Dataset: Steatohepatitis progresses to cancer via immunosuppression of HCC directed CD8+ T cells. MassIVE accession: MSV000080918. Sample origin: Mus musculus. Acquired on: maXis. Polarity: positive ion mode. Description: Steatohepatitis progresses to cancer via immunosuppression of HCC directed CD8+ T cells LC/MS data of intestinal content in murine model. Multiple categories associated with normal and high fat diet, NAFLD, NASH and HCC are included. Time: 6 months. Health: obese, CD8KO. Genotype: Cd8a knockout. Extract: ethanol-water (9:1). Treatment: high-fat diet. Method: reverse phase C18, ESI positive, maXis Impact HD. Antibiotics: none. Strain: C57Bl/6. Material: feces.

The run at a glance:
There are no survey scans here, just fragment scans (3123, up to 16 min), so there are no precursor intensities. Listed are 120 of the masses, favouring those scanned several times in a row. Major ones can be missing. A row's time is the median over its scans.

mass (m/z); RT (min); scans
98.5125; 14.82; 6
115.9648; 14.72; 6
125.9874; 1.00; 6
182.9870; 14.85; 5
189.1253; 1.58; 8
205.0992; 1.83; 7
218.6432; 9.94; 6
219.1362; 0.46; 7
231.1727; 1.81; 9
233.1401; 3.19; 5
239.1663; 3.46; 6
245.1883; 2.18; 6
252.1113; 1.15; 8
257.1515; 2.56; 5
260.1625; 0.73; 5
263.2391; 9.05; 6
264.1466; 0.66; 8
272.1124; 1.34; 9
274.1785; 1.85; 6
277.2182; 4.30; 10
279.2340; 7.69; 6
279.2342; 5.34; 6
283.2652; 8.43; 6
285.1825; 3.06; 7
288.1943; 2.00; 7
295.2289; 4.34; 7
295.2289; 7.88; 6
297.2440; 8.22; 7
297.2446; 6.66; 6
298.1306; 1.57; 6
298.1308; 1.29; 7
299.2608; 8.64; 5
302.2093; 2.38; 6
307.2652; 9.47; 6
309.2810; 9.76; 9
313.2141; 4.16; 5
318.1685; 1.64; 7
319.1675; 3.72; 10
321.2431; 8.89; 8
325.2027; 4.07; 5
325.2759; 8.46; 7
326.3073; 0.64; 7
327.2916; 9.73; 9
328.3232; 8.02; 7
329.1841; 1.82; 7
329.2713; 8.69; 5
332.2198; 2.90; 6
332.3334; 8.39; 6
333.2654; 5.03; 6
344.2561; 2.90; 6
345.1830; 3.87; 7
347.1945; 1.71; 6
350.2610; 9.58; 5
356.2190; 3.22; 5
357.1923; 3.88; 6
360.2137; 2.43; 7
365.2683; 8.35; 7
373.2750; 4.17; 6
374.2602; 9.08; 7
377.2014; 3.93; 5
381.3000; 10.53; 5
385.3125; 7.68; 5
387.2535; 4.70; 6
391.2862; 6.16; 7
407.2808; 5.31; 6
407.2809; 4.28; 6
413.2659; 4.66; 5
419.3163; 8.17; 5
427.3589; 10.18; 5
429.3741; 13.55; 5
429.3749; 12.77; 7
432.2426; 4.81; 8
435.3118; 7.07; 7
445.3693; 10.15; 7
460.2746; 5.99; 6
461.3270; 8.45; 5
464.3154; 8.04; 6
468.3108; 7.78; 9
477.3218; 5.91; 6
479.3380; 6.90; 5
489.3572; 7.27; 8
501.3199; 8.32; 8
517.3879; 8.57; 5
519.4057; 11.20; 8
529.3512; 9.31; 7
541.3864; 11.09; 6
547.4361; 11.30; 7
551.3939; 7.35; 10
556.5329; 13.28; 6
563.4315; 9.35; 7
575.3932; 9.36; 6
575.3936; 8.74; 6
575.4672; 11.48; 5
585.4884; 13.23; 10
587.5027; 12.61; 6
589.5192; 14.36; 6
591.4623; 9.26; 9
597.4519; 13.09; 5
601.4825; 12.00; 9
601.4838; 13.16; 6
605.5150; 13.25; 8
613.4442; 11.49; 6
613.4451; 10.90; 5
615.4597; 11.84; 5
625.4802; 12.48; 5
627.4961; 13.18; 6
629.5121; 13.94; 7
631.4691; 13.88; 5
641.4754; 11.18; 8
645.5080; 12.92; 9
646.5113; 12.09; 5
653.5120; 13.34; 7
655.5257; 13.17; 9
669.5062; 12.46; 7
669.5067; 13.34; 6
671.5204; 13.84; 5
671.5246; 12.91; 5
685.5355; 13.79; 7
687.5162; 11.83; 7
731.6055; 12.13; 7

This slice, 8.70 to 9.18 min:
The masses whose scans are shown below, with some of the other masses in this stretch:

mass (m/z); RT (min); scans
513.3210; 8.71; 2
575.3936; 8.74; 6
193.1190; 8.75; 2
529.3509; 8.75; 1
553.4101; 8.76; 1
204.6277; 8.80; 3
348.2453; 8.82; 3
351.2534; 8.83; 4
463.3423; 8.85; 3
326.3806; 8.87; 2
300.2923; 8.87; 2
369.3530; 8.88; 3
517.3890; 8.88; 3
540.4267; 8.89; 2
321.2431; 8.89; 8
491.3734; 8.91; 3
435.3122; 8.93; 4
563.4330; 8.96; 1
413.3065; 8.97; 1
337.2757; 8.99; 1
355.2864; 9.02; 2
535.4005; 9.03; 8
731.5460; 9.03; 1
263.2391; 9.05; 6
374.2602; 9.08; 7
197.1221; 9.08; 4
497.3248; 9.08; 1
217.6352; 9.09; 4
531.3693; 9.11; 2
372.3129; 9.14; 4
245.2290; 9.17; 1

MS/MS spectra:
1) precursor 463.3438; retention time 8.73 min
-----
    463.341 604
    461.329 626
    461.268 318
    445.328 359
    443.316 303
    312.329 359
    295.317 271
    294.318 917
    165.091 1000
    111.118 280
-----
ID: Best ion formula, uncertain: C28H47O5+.

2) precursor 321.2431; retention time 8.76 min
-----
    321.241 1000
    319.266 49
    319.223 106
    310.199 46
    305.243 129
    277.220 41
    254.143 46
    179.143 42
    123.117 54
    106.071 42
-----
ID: Best ion formula, uncertain: C18H34NaO3+. This ion alone may not settle the call.

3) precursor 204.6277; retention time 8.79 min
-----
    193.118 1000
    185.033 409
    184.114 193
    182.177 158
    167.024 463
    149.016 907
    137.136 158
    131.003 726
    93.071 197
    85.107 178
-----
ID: Not annotated.

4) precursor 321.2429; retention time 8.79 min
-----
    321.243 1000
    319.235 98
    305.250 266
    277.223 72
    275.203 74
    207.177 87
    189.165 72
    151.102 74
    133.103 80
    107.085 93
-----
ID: Best ion formula, uncertain: C20H33O3+.

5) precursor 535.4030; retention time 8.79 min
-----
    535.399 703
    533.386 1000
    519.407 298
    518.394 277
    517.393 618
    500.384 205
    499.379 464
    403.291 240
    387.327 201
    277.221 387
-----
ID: Neutral losses: H2O to 517.393, 2 H2O to 499.379.

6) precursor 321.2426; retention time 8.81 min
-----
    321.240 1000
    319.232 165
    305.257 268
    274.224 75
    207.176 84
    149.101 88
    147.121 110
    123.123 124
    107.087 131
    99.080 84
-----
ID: Best ion formula, uncertain: C18H34NaO3+. This ion alone may not settle the call.

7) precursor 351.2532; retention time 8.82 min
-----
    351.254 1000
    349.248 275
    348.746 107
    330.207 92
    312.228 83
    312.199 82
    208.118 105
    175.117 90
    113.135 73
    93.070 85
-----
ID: Best ion formula, uncertain: C19H36NaO4+. This ion alone may not settle the call.

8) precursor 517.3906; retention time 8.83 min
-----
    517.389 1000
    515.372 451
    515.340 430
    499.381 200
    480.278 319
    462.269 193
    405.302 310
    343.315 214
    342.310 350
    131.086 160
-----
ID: Best ion formula, uncertain: C32H53O5+.

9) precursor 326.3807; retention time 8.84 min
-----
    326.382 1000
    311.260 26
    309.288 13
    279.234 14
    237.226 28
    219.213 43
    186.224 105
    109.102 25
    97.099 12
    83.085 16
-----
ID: Tentatively Didecyl-dimethylammonium, CCCCCCCCCC[N+](C)(C)CCCCCCCCCC or a related isomer (C22H48N, [M]+).

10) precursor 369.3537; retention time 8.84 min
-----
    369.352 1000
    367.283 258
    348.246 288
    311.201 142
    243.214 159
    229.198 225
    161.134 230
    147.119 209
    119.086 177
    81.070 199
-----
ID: Best ion formula, uncertain: C27H45+. (p = 0.87).
Structure candidates for C27H46O [M+H-H2O]+, most likely first: Cholesterol, CC(C)CCCC(C)C1CCC2C3CC=C4CC(O)CCC4(C)C3CCC12C 0.07 | CC(C)CCCC(C)C1CCC2C3CC(O)C4=CCCCC4(C)C3CCC12C 0.03 | other 0.90
Peak assignments: 369.352: precursor | 243.214: C18H27+ | 229.198: C17H25+ | 161.134: C12H17+ | 119.086: C9H11+ | 81.070: C6H9+

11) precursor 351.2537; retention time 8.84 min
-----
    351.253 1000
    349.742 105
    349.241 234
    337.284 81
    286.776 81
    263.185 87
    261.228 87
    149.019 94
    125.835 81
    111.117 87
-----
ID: Best ion formula, uncertain: C19H36NaO4+. This ion alone may not settle the call.

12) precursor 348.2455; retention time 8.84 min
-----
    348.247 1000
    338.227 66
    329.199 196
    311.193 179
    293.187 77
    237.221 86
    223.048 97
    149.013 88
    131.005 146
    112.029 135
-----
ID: Unassigned.

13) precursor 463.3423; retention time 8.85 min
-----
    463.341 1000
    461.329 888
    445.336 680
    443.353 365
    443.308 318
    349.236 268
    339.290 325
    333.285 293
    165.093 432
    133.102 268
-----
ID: Best ion formula, uncertain: C28H47O5+. (p = 0.63).
Structure candidates for C28H46O5 [M+H]+, most likely first: Hippuristanol, CC1CC2(OC3CC4C5CCC6CC(O)CCC6(C)C5C(O)CC4(C)C3C2(C)O)OC1(C)C 0.15 | other 0.85
Peak assignments: 463.341: precursor | 445.336: C28H45O4+ loss of H2O | 349.236: C21H33O4+ | 339.290: C21H39O3+ | 165.093: C10H13O2+ | 133.102: C10H13+

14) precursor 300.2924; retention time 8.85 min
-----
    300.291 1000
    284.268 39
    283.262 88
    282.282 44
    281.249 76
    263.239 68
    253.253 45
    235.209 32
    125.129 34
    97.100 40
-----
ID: Ion formula C18H38NO2+; adduct and structure open.

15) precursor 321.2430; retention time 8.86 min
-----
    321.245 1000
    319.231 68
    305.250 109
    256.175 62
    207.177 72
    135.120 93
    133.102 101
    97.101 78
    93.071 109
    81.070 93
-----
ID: Ion formula C20H33O3+; adduct and structure open.

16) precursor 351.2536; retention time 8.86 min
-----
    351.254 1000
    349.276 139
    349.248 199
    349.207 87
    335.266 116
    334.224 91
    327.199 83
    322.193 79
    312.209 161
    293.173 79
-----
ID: Best ion formula, uncertain: C21H35O4+. This scan alone may not settle the call.

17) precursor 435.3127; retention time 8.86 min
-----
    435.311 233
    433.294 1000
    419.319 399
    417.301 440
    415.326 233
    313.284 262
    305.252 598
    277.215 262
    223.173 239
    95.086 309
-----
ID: Best ion formula, uncertain: C26H43O5+.

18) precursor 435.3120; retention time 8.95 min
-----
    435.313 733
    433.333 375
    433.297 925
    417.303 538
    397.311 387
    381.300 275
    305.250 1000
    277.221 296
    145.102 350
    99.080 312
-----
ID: Best ion formula, uncertain: C26H43O5+.

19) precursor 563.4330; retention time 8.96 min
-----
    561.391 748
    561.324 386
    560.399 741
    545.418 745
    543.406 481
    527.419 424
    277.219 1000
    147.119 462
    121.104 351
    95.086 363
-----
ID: Best ion formula, uncertain: C34H59O6+.

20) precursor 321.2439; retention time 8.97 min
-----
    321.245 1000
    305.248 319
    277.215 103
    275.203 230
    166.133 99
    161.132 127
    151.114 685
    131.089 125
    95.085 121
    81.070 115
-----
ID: Best ion formula, uncertain: C20H33O3+.

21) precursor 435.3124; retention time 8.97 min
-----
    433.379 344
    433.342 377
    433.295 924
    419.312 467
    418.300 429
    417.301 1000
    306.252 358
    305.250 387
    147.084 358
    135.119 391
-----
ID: Neutral losses: H2O to 417.301. Small ions: 135.119 C10H15+.

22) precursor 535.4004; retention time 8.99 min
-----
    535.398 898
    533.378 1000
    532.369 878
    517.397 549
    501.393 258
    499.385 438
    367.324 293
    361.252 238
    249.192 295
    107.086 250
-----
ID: Small ions: 107.086 C8H11+.

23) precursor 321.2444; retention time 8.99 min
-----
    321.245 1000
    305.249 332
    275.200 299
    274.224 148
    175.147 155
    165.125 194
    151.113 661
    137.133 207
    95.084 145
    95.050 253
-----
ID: Ion formula C20H33O3+; adduct and structure open.

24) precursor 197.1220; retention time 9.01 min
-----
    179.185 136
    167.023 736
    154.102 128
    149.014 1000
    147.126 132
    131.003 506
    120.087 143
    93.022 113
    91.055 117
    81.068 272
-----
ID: No annotation.

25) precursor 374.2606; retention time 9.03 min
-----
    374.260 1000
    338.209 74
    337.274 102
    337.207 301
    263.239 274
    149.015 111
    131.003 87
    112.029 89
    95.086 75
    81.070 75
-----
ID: Small ions: 95.086 C7H11+.

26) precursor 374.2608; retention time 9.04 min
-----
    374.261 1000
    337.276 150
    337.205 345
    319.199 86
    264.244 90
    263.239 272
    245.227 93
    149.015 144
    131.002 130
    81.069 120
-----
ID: No annotation.

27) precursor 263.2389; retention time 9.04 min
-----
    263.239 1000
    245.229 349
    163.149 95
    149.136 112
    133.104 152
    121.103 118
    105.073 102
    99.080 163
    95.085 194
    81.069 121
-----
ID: Ion formula C18H31O+; adduct and structure open. Possibly formed in the source.

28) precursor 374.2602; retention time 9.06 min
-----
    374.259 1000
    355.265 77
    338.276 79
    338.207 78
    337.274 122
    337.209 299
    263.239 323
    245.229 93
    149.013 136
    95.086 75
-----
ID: Not annotated.

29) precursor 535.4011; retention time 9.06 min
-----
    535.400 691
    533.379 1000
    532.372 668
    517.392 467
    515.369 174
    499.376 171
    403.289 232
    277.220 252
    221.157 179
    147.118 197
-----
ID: Neutral losses: H2O to 517.392. Small ions: 147.118 C11H15+.

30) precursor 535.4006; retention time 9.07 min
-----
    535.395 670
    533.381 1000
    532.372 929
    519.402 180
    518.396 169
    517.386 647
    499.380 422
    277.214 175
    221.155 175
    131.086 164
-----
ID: Neutral losses: 2 H2O to 499.380.

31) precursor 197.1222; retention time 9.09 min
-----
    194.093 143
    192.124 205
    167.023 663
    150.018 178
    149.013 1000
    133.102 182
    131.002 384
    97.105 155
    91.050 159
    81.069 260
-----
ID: No confident match or formula.

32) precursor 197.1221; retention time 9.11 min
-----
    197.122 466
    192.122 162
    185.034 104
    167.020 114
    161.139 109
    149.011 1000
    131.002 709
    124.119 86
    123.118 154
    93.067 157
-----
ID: Unknown.

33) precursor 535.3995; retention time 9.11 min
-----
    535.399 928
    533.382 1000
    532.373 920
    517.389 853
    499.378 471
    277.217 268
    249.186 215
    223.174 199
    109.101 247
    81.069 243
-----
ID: Formula candidates: C30H56NaO6+ 0.62. Top candidate: [M+Na]+ of C30H56O6. If C30H56NaO6+: fragment formulas: 517.389 C30H54NaO5+, 249.186 C16H25O2+, 109.101 C8H13+. Neutral losses: H2O to 517.389, 2 H2O to 499.378.

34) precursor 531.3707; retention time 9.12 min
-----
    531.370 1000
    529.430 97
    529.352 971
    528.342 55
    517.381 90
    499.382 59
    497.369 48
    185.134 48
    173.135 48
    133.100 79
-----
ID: Best ion formula, uncertain: C30H52NaO6+. This scan alone may not settle the call.

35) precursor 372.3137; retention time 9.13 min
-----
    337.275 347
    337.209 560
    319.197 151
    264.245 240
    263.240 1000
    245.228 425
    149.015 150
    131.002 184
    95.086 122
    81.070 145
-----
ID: C21H42NO4+; most likely C21H38O4 as [M+NH4]+. No structure assigned. (p = 0.97).
Peak assignments: 337.275: C21H37O3+ loss of H2O + NH3 | 263.240: C18H31O+ | 245.228: C18H29+ | 95.086: C7H11+ | 81.070: C6H9+

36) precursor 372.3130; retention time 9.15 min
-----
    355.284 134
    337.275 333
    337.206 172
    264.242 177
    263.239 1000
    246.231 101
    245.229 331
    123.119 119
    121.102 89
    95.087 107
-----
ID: C21H42NO4+; most likely C21H38O4 as [M+NH4]+. No structure assigned. (p = 0.97).
Peak assignments: 355.284: C21H39O4+ loss of NH3 | 337.275: C21H37O3+ loss of H2O + NH3 | 263.239: C18H31O+ | 245.229: C18H29+ | 123.119: C9H15+ | 121.102: C9H13+ | 95.087: C7H11+

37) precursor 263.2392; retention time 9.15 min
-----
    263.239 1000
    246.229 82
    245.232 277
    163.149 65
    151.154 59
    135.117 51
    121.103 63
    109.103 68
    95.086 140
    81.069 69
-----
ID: Best ion formula, uncertain: C18H31O+. This scan alone may not settle the call.

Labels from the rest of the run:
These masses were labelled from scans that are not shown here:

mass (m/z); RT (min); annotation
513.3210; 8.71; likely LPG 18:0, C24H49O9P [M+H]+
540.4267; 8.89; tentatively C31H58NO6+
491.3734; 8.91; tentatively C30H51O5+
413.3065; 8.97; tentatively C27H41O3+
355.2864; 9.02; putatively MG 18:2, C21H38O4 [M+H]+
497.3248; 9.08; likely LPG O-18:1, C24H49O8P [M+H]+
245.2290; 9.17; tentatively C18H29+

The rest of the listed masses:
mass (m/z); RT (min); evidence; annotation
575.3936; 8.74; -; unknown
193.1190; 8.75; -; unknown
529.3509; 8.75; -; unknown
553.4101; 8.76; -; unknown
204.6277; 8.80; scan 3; unknown
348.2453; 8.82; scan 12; unknown
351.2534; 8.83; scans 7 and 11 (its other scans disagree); tentatively C19H36NaO4+
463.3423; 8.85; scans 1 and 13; tentatively C28H47O5+
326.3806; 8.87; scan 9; tentatively Didecyl-dimethylammonium or an isomer, C22H48N [M]+, usually a lab contaminant
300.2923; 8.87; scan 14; probably C18H38NO2+
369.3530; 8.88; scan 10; tentatively C27H45+
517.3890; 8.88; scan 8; tentatively C32H53O5+
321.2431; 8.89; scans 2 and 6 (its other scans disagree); tentatively C18H34NaO3+
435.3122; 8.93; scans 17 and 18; tentatively C26H43O5+
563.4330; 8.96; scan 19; tentatively C34H59O6+
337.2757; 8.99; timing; probably [M+H-H2O]+ of the molecule that gives 355.2864 (putatively MG 18:2)
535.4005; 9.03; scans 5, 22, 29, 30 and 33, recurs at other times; unknown (perhaps background, or a peak's tail)
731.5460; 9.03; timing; probably [2M+Na]+ of the molecule that gives 355.2864 (putatively MG 18:2)
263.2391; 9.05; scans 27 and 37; probably C18H31O+
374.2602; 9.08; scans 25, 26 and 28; unknown
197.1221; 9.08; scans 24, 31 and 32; unknown
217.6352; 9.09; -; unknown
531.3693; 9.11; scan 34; tentatively C30H52NaO6+
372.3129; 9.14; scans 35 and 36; probably C21H38O4 [M+NH4]+

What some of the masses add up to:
- At 9.02 min, 3 masses probably come from one molecule, putatively MG 18:2 (C21H38O4): 355.2864 [M+H]+, 337.2757 [M+H-H2O]+ and 731.5460 [2M+Na]+.